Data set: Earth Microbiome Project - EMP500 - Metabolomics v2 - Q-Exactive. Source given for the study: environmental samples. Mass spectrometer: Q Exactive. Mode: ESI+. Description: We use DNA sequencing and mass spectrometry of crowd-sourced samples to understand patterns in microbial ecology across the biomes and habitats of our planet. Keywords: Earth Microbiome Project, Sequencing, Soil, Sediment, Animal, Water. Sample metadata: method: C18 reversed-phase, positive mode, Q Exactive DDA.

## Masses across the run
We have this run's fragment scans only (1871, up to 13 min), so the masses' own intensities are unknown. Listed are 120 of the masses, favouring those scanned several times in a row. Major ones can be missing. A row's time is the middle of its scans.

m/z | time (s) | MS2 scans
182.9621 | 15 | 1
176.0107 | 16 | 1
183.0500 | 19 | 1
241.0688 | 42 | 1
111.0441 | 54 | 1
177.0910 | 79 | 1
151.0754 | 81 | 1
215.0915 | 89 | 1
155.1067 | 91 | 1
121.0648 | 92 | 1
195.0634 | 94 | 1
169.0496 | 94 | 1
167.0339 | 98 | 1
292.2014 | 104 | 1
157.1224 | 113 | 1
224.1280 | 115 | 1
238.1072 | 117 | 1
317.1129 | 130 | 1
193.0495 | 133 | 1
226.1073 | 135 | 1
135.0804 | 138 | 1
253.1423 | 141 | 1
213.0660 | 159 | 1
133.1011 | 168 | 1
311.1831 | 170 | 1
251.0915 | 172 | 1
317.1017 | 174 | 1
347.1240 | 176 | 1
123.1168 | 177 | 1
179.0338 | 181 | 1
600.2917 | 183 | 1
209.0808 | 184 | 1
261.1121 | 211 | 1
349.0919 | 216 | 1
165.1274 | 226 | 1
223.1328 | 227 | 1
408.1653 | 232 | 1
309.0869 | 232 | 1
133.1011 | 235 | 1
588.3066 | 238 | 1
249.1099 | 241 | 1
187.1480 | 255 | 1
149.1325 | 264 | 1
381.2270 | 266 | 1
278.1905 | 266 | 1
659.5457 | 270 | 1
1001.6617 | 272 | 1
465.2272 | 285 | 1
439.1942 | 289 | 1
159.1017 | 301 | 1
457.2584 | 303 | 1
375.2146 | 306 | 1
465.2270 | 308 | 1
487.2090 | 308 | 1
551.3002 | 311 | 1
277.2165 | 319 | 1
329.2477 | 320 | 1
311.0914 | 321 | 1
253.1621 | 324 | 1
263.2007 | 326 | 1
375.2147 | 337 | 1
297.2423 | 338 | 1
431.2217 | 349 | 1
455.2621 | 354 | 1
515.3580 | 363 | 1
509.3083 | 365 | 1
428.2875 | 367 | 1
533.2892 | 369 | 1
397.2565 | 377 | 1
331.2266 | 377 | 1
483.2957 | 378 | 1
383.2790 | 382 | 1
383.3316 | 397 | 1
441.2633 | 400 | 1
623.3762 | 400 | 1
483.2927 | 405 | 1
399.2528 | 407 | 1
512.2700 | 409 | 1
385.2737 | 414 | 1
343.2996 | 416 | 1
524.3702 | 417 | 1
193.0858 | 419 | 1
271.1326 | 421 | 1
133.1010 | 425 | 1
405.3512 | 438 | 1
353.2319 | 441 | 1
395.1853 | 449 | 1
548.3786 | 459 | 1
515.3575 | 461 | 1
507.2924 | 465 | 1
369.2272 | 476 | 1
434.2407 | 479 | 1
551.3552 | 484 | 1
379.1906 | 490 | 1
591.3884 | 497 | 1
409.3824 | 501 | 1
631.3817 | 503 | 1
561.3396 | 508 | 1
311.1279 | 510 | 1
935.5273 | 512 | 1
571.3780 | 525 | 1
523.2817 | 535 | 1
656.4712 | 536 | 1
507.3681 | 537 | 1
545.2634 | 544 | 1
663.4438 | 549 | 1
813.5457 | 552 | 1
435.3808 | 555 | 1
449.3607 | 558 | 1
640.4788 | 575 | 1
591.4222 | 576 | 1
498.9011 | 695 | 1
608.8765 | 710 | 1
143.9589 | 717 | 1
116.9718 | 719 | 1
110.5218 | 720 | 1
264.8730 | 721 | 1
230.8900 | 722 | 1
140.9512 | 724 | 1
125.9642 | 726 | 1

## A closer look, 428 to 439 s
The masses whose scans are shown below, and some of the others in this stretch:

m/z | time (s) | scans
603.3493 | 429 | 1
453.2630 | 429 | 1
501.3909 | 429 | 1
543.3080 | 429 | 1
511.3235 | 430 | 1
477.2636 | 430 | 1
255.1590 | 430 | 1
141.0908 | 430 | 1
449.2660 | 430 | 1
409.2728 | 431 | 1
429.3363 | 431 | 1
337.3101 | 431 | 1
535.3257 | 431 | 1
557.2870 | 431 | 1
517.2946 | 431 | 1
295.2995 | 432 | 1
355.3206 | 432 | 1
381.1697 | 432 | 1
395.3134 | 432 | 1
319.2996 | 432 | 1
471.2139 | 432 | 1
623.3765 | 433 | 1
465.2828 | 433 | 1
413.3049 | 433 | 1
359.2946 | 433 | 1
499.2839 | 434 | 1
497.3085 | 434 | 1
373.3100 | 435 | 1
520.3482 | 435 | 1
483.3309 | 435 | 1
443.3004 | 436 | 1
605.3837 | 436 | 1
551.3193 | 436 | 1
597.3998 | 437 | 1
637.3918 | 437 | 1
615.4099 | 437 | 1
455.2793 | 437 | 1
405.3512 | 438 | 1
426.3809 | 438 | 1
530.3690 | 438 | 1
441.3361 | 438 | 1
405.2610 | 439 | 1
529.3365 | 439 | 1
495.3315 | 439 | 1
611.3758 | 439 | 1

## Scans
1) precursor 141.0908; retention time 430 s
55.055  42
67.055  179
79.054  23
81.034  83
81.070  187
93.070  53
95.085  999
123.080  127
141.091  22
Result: Composition C8H13O2+; not identified further. Estimated probability 1.00.
Annotated peaks:
  55.055 C4H7+ (C4H6O2 lost)
  67.055 C5H7+ (C3H6O2 lost)
  81.034 C5H5O+ (C3H8O lost)
  81.070 C6H9+ (C2H4O2 lost)
  93.070 C7H9+ (CH4O2 lost)
  95.085 C7H11+ (CH2O2 lost)
  123.080 C8H11O+ (H2O lost)
  141.091 C8H13O2+ (precursor)

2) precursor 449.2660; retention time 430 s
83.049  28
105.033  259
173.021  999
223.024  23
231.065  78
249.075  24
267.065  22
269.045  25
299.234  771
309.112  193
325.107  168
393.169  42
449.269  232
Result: Ranked ion formulas (unconfirmed): C27H38NaO4+ 0.09. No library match.

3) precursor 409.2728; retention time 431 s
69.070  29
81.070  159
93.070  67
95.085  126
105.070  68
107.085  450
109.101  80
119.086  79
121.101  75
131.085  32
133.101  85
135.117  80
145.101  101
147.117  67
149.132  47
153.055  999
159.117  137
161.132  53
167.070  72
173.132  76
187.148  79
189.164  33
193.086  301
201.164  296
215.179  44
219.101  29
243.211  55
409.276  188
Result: Composition C27H37O3+; not identified further. Estimated probability 1.00.
Annotated peaks:
  81.070 C6H9+
  93.070 C7H9+
  95.085 C7H11+
  105.070 C8H9+
  107.085 C8H11+
  109.101 C8H13+
  119.086 C9H11+
  133.101 C10H13+
  135.117 C10H15+
  145.101 C11H13+
  147.117 C11H15+
  149.132 C11H17+
  153.055 C8H9O3+
  159.117 C12H15+
  161.132 C12H17+
  167.070 C9H11O3+
  173.132 C13H17+
  187.148 C14H19+
  193.086 C11H13O3+
  201.164 C15H21+
  215.179 C16H23+ (C11H14O3 lost)
  243.211 C18H27+ (C9H10O3 lost)
  409.276 C27H37O3+ (precursor)

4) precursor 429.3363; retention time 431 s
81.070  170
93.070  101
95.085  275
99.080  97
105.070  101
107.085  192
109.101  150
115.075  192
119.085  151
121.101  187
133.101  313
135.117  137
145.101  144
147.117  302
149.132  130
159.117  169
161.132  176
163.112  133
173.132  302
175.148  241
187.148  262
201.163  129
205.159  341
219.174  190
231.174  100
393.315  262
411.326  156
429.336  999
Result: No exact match. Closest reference: Asiatic Acid, CC1CCC2(C(=O)O)CCC3(C)C(=CCC4C5(C)CC(O)C(O)C(C)(CO)C5CCC43C)C2C1C ([M+H-H2O]+ 471.3469), shifted by -42.0106 (-C2H2O). Ion formula C28H45O3+. The link is tentative.
Annotated peaks:
  81.070 C6H9+
  93.070 C7H9+
  95.085 C7H11+
  105.070 C8H9+
  107.085 C8H11+
  109.101 C8H13+
  119.085 C9H11+
  133.101 C10H13+
  135.117 C10H15+
  145.101 C11H13+
  147.117 C11H15+
  149.132 C11H17+
  159.117 C12H15+
  161.132 C12H17+
  173.132 C13H17+
  175.148 C13H19+
  187.148 C14H19+
  201.163 C15H21+
  205.159 C14H21O+
  219.174 C15H23O+
  393.315 C28H41O+ (2 H2O lost)
  411.326 C28H43O2+ (H2O lost)
  429.336 C28H45O3+ (precursor)

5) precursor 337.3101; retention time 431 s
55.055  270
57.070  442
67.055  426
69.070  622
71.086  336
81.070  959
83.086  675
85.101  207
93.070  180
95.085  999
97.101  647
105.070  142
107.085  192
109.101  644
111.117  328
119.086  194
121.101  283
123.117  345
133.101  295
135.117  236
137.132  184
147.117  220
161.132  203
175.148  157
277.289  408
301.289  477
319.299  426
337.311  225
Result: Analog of FA 18:2; mass difference +56.0626, +C4H8. Formula C22H40O2, [M+H]+. Reads as C4H8 more (longer chain).
Annotated peaks:
  57.070 C4H9+
  67.055 C5H7+
  69.070 C5H9+
  71.086 C5H11+
  81.070 C6H9+
  83.086 C6H11+
  85.101 C6H13+
  93.070 C7H9+
  95.085 C7H11+
  97.101 C7H13+
  105.070 C8H9+
  107.085 C8H11+
  109.101 C8H13+
  111.117 C8H15+
  119.086 C9H11+
  123.117 C9H15+
  133.101 C10H13+
  135.117 C10H15+
  137.132 C10H17+
  147.117 C11H15+
  161.132 C12H17+
  175.148 C13H19+
  277.289 C20H37+ (C2H4O2 lost)
  301.289 C22H37+ (2 H2O lost)
  319.299 C22H39O+ (H2O lost)
  337.311 C22H41O2+ (precursor)

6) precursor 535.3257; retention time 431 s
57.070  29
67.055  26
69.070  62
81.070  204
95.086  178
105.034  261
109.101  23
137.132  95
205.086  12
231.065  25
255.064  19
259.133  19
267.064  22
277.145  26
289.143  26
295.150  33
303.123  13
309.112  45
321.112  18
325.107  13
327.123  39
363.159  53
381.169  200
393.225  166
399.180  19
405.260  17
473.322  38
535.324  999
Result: Tentative composition C28H48NaO8+. Estimated probability 0.53.
Annotated peaks:
  57.070 C4H9+
  67.055 C5H7+
  69.070 C5H9+
  81.070 C6H9+
  95.086 C7H11+
  105.034 C7H5O+
  109.101 C8H13+
  137.132 C10H17+
  205.086 C12H13O3+
  231.065 C13H11O4+
  259.133 C16H19O3+
  289.143 C17H21O4+
  393.225 C20H34NaO6+ (C8H14O2 lost)
  405.260 C22H38NaO5+ (C6H10O3 lost)
  473.322 C27H46NaO5+ (CH2O3 lost)
  535.324 C28H48NaO8+ (precursor)

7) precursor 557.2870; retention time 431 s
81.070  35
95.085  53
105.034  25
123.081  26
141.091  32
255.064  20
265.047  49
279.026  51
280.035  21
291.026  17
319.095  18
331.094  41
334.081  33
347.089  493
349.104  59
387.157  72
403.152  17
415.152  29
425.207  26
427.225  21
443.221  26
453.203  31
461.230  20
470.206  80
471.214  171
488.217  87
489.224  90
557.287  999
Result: Tentative composition C33H42NaO6+. Estimated probability 0.55.
Annotated peaks:
  81.070 C6H9+
  95.085 C7H11+
  105.034 C7H5O+
  123.081 C8H11O+
  141.091 C8H13O2+
  255.064 C15H11O4+
  265.047 C14H10NaO4+
  279.026 C14H8NaO5+
  331.094 C19H16NaO4+
  347.089 C19H16NaO5+
  349.104 C19H18NaO5+
  387.157 C23H24NaO4+ (C10H18O2 lost)
  415.152 C24H24NaO5+ (C9H18O lost)
  425.207 C27H30NaO3+ (C6H12O3 lost)
  427.225 C27H32NaO3+ (C6H10O3 lost)
  453.203 C28H30NaO4+ (C5H12O2 lost)
  470.206 C28H31NaO5+•
  471.214 C28H32NaO5+ (C5H10O lost)
  488.217 C28H33NaO6+•
  489.224 C28H34NaO6+ (C5H8 lost)
  557.287 C33H42NaO6+ (precursor)

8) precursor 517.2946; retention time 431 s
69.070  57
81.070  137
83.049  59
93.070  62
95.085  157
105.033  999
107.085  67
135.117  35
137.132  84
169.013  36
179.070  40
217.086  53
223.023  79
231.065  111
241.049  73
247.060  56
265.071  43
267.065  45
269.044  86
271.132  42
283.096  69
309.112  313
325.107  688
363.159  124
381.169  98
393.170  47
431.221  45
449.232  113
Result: C33H41O5+; most likely C33H40O5 as [M+H]+. No structure assigned. Estimated probability 0.82.
Annotated peaks:
  69.070 C5H9+
  81.070 C6H9+
  83.049 C5H7O+
  93.070 C7H9+
  95.085 C7H11+
  105.033 C7H5O+
  107.085 C8H11+
  137.132 C10H17+
  179.070 C10H11O3+
  217.086 C13H13O3+
  231.065 C13H11O4+
  241.049 C14H9O4+
  247.060 C13H11O5+
  267.065 C16H11O4+
  269.044 C15H9O5+
  271.132 C17H19O3+
  283.096 C17H15O4+
  309.112 C19H17O4+
  325.107 C19H17O5+ (C14H24 lost)
  363.159 C23H23O4+ (C10H18O lost)
  381.169 C23H25O5+ (C10H16 lost)
  393.170 C24H25O5+ (C9H16 lost)
  431.221 C28H31O4+ (C5H10O lost)
  449.232 C28H33O5+ (C5H8 lost)

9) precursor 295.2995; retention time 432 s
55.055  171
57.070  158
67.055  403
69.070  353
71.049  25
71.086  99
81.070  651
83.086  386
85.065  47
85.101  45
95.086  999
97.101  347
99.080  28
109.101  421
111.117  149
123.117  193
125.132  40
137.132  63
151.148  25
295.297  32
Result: Composition C20H39O+; not identified further. Estimated probability 0.99.
Annotated peaks:
  55.055 C4H7+
  57.070 C4H9+
  67.055 C5H7+
  69.070 C5H9+
  71.086 C5H11+
  81.070 C6H9+
  83.086 C6H11+
  85.065 C5H9O+
  85.101 C6H13+
  95.086 C7H11+
  97.101 C7H13+ (C13H26O lost)
  109.101 C8H13+ (C12H26O lost)
  111.117 C8H15+ (C12H24O lost)
  123.117 C9H15+ (C11H24O lost)
  125.132 C9H17+ (C11H22O lost)
  137.132 C10H17+ (C10H22O lost)
  295.297 C20H39O+ (precursor)

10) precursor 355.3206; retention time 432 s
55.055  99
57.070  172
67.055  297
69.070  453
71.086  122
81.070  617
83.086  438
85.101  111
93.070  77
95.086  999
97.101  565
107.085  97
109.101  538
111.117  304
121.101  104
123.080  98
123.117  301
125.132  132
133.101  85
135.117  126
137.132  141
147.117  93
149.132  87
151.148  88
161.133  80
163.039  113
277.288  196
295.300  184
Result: Composition C22H43O3+; not identified further. Estimated probability 1.00.
Annotated peaks:
  55.055 C4H7+
  57.070 C4H9+
  67.055 C5H7+
  69.070 C5H9+
  71.086 C5H11+
  81.070 C6H9+
  83.086 C6H11+
  85.101 C6H13+
  93.070 C7H9+
  95.086 C7H11+
  97.101 C7H13+
  107.085 C8H11+
  109.101 C8H13+
  111.117 C8H15+
  123.080 C8H11O+
  123.117 C9H15+
  125.132 C9H17+
  133.101 C10H13+
  135.117 C10H15+
  137.132 C10H17+
  147.117 C11H15+
  149.132 C11H17+
  151.148 C11H19+
  161.133 C12H17+
  277.288 C20H37+ (C2H6O3 lost)
  295.300 C20H39O+ (C2H4O2 lost)

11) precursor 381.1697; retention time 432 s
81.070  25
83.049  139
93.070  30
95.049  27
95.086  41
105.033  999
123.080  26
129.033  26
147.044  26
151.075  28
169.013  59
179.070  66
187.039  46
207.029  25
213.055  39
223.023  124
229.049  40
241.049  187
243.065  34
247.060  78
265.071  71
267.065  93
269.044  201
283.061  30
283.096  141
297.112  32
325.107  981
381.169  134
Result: Composition C23H25O5+; not identified further. Estimated probability 0.99. Class: Benzene and substituted derivatives.
Annotated peaks:
  83.049 C5H7O+
  95.086 C7H11+
  105.033 C7H5O+
  169.013 C7H5O5+
  179.070 C10H11O3+
  187.039 C11H7O3+ (C12H18O2 lost)
  229.049 C13H9O4+ (C10H16O lost)
  241.049 C14H9O4+ (C9H16O lost)
  247.060 C13H11O5+ (C10H14 lost)
  267.065 C16H11O4+ (C7H14O lost)
  269.044 C15H9O5+ (C8H16 lost)
  283.096 C17H15O4+ (C6H10O lost)
  325.107 C19H17O5+ (C4H8 lost)
  381.169 C23H25O5+ (precursor)

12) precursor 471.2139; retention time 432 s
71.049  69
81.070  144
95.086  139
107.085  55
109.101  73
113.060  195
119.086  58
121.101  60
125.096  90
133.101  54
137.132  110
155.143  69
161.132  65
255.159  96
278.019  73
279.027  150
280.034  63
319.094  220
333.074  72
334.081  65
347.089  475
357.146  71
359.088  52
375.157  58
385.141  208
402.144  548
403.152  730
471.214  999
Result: C28H32NaO5+; most likely C28H32O5 as [M+Na]+. No structure assigned. Estimated probability 0.93.
Annotated peaks:
  71.049 C4H7O+
  81.070 C6H9+
  95.086 C7H11+
  107.085 C8H11+
  109.101 C8H13+
  113.060 C6H9O2+
  119.086 C9H11+
  125.096 C8H13O+
  133.101 C10H13+
  137.132 C10H17+
  155.143 C10H19O+
  161.132 C12H17+
  255.159 C14H23O4+
  279.027 C14H8NaO5+ (C14H24 lost)
  319.094 C18H16NaO4+ (C10H16O lost)
  333.074 C18H14NaO5+ (C10H18 lost)
  347.089 C19H16NaO5+ (C9H16 lost)
  357.146 C22H22NaO3+ (C6H10O2 lost)
  359.088 C20H16NaO5+ (C8H16 lost)
  375.157 C22H24NaO4+ (C6H8O lost)
  385.141 C23H22NaO4+ (C5H10O lost)
  402.144 C23H23NaO5+•
  403.152 C23H24NaO5+ (C5H8 lost)
  471.214 C28H32NaO5+ (precursor)

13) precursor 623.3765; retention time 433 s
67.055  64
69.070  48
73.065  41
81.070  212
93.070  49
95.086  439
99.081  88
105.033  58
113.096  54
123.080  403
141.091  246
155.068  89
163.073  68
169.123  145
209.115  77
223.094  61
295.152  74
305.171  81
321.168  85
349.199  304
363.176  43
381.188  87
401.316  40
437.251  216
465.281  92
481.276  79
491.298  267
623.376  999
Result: Fragments with one fitting formula: 169.123 C10H17O2+, 141.091 C8H13O2+, 123.080 C8H11O+, 113.096 C7H13O+, 99.081 C6H11O+, 95.086 C7H11+, 93.070 C7H9+, 81.070 C6H9+, 73.065 C4H9O+, 69.070 C5H9+, 67.055 C5H7+. Ranked ion formulas (unconfirmed): C32H56NaO10+ 0.12. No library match.

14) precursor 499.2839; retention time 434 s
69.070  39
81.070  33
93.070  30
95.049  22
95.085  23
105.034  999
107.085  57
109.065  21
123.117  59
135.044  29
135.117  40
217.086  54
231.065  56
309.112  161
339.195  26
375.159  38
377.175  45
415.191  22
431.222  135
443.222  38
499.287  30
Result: Composition C33H39O4+; not identified further. Another ion of the same compound would help confirm this. Estimated probability 0.93.
Annotated peaks:
  105.034 C7H5O+
  107.085 C8H11+
  123.117 C9H15+
  217.086 C13H13O3+
  231.065 C13H11O4+
  309.112 C19H17O4+ (C14H22 lost)
  377.175 C24H25O4+ (C9H14 lost)
  431.222 C28H31O4+ (C5H8 lost)
  499.287 C33H39O4+ (precursor)

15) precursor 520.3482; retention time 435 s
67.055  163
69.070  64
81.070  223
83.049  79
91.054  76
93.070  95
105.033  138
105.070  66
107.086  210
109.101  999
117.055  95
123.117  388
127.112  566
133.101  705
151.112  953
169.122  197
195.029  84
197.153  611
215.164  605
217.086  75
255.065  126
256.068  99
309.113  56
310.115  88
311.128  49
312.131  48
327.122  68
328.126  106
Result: Tentative composition C26H50NO9+. Estimated probability 0.55.
Annotated peaks:
  67.055 C5H7+
  69.070 C5H9+
  81.070 C6H9+
  83.049 C5H7O+
  91.054 C7H7+
  93.070 C7H9+
  105.033 C7H5O+
  105.070 C8H9+
  107.086 C8H11+
  109.101 C8H13+
  117.055 C5H9O3+
  123.117 C9H15+
  127.112 C8H15O+
  133.101 C10H13+
  151.112 C10H15O+
  169.122 C10H17O2+
  195.029 C9H7O5+
  197.153 C12H21O2+
  215.164 C12H23O3+
  217.086 C13H13O3+

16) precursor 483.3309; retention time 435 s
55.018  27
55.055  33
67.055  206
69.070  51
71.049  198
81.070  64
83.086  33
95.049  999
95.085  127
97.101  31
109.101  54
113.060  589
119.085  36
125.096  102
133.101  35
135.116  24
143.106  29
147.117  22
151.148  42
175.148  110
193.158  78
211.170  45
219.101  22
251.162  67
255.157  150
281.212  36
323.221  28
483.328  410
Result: Tentative composition C27H47O7+. Estimated probability 0.53.
Annotated peaks:
  67.055 C5H7+
  69.070 C5H9+
  71.049 C4H7O+
  81.070 C6H9+
  95.049 C6H7O+
  95.085 C7H11+
  109.101 C8H13+
  113.060 C6H9O2+
  125.096 C8H13O+
  151.148 C11H19+
  175.148 C13H19+
  193.158 C13H21O+
  211.170 C13H23O2+
  483.328 C27H47O7+ (precursor)

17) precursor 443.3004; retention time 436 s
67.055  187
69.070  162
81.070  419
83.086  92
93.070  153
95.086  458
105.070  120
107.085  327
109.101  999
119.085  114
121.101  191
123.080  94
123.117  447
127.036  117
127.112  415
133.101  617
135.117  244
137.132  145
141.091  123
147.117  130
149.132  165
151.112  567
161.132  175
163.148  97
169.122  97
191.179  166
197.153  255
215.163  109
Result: Tentative composition C24H43O7+. Another ion of the same compound would help confirm this. Estimated probability 0.78.
Annotated peaks:
  67.055 C5H7+
  69.070 C5H9+
  81.070 C6H9+
  83.086 C6H11+
  93.070 C7H9+
  95.086 C7H11+
  105.070 C8H9+
  107.085 C8H11+
  109.101 C8H13+
  119.085 C9H11+
  123.080 C8H11O+
  123.117 C9H15+
  127.112 C8H15O+
  133.101 C10H13+
  135.117 C10H15+
  137.132 C10H17+
  141.091 C8H13O2+
  147.117 C11H15+
  149.132 C11H17+
  151.112 C10H15O+
  161.132 C12H17+
  163.148 C12H19+
  169.122 C10H17O2+
  191.179 C14H23+
  197.153 C12H21O2+

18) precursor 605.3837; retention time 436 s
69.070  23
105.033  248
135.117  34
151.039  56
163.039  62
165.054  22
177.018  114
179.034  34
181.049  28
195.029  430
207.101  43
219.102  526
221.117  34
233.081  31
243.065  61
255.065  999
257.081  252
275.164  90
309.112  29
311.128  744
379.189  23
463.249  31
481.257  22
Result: C38H53O6+; most likely C38H52O6 as [M+H]+. No structure assigned. Estimated probability 0.83.
Annotated peaks:
  105.033 C7H5O+
  151.039 C8H7O3+
  163.039 C9H7O3+
  177.018 C9H5O4+
  195.029 C9H7O5+
  207.101 C12H15O3+
  219.102 C13H15O3+
  243.065 C14H11O4+
  255.065 C15H11O4+
  257.081 C15H13O4+
  275.164 C17H23O3+
  311.128 C19H19O4+

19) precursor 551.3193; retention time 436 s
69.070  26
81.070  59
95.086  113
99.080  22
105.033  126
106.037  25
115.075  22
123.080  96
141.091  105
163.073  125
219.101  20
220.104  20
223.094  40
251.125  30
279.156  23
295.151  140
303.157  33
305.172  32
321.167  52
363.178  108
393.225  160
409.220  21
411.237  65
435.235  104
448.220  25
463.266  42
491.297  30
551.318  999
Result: C28H48NaO9+; most likely C28H48O9 as [M+Na]+. No structure assigned. Estimated probability 0.97.
Annotated peaks:
  69.070 C5H9+
  81.070 C6H9+
  95.086 C7H11+
  99.080 C6H11O+
  105.033 C7H5O+
  115.075 C6H11O2+
  123.080 C8H11O+
  141.091 C8H13O2+
  163.073 C8H12NaO2+
  219.101 C13H15O3+
  223.094 C10H16NaO4+
  251.125 C12H20NaO4+
  279.156 C14H24NaO4+
  295.151 C14H24NaO5+
  303.157 C16H24NaO4+
  305.172 C16H26NaO4+
  321.167 C16H26NaO5+
  363.178 C18H28NaO6+ (C10H20O3 lost)
  393.225 C20H34NaO6+ (C8H14O3 lost)
  409.220 C20H34NaO7+ (C8H14O2 lost)
  411.237 C22H35O7+ (C6H13NaO2 lost)
  435.235 C22H36NaO7+ (C6H12O2 lost)
  463.266 C24H40NaO7+ (C4H8O2 lost)
  491.297 C26H44NaO7+ (C2H4O2 lost)
  551.318 C28H48NaO9+ (precursor)

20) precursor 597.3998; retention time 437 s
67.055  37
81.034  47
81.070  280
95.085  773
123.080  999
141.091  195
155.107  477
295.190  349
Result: Tentative composition C33H57O9+. Estimated probability 0.74.
Annotated peaks:
  81.034 C5H5O+
  81.070 C6H9+
  95.085 C7H11+
  123.080 C8H11O+
  141.091 C8H13O2+
  155.107 C9H15O2+
  295.190 C17H27O4+

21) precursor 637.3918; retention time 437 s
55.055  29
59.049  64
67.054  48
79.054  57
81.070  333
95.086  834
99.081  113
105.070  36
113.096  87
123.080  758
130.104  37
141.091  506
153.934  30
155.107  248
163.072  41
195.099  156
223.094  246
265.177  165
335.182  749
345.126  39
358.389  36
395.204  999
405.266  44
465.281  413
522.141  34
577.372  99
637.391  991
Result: Fragments with one fitting formula: 155.107 C9H15O2+, 141.091 C8H13O2+, 123.080 C8H11O+, 113.096 C7H13O+, 99.081 C6H11O+, 95.086 C7H11+, 81.070 C6H9+, 79.054 C6H7+, 59.049 C3H7O+. Ranked ion formulas (unconfirmed): C33H58NaO10+ 0.12. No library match.

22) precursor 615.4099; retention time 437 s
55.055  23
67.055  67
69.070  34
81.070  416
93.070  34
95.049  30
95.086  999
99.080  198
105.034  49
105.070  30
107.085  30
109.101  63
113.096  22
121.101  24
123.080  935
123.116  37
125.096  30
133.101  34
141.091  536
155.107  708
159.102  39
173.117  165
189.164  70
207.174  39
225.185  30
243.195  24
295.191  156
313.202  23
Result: Tentative composition C33H59O10+. Estimated probability 0.53.
Annotated peaks:
  67.055 C5H7+
  81.070 C6H9+
  95.086 C7H11+
  99.080 C6H11O+
  105.034 C7H5O+
  109.101 C8H13+
  123.080 C8H11O+
  141.091 C8H13O2+
  155.107 C9H15O2+
  173.117 C9H17O3+
  189.164 C14H21+
  295.191 C17H27O4+

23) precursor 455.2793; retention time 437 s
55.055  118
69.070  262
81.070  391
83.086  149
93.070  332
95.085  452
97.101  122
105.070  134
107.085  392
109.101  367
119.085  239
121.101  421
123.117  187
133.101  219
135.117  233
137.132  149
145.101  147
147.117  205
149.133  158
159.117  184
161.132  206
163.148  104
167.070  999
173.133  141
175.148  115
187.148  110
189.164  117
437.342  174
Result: Tentative composition C28H39O5+. Estimated probability 0.69.
Annotated peaks:
  55.055 C4H7+
  69.070 C5H9+
  81.070 C6H9+
  83.086 C6H11+
  93.070 C7H9+
  95.085 C7H11+
  97.101 C7H13+
  105.070 C8H9+
  107.085 C8H11+
  109.101 C8H13+
  119.085 C9H11+
  123.117 C9H15+
  133.101 C10H13+
  135.117 C10H15+
  137.132 C10H17+
  145.101 C11H13+
  147.117 C11H15+
  149.133 C11H17+
  159.117 C12H15+
  161.132 C12H17+
  163.148 C12H19+
  167.070 C9H11O3+
  173.133 C13H17+
  175.148 C13H19+
  187.148 C14H19+
  189.164 C14H21+

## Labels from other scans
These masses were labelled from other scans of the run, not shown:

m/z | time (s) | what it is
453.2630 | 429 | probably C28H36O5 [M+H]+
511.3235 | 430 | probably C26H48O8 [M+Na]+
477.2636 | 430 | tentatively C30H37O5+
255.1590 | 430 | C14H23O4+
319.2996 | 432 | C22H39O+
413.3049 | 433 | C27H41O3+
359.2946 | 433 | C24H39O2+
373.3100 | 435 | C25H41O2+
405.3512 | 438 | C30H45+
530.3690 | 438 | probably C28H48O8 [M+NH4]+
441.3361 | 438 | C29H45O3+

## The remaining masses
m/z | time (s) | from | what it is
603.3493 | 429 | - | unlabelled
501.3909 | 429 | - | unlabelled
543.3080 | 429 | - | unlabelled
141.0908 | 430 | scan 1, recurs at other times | C8H13O2+ (perhaps background, or a peak's tail)
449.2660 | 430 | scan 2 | unlabelled
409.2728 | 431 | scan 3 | C27H37O3+
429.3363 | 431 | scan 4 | C28H45O3+
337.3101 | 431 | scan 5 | probably C22H40O2 [M+H]+
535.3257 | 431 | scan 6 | tentatively C28H48NaO8+
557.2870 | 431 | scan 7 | tentatively C33H42NaO6+
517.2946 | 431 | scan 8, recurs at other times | probably C33H40O5 [M+H]+ (perhaps background, or a peak's tail)
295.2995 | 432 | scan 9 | C20H39O+
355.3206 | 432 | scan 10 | C22H43O3+
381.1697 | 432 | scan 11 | C23H25O5+
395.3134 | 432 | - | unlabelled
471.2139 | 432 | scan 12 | probably C28H32O5 [M+Na]+
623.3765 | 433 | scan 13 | unlabelled
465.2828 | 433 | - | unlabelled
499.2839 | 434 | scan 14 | probably C33H39O4+
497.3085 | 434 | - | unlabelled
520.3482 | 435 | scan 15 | tentatively C26H50NO9+
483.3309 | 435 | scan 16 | tentatively C27H47O7+
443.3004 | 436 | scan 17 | tentatively C24H43O7+
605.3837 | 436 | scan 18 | probably C38H52O6 [M+H]+
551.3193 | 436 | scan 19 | probably C28H48O9 [M+Na]+
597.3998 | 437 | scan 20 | tentatively C33H57O9+
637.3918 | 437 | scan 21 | unlabelled
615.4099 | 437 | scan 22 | tentatively C33H59O10+
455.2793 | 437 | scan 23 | tentatively C28H39O5+
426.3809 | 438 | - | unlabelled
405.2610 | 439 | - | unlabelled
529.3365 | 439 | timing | probably [M+H]+ of the molecule that gives 551.3193 (C28H48O9)
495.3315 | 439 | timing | probably [M+H-H2O]+ of the molecule that gives 530.3690 (C28H48O8)
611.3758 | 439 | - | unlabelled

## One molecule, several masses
- At 436 s, 2 masses probably come from one molecule, C28H48O9: 551.3193 [M+Na]+ and 529.3365 [M+H]+.
- At 438 s, 2 masses probably come from one molecule, C28H48O8: 530.3690 [M+NH4]+ and 495.3315 [M+H-H2O]+.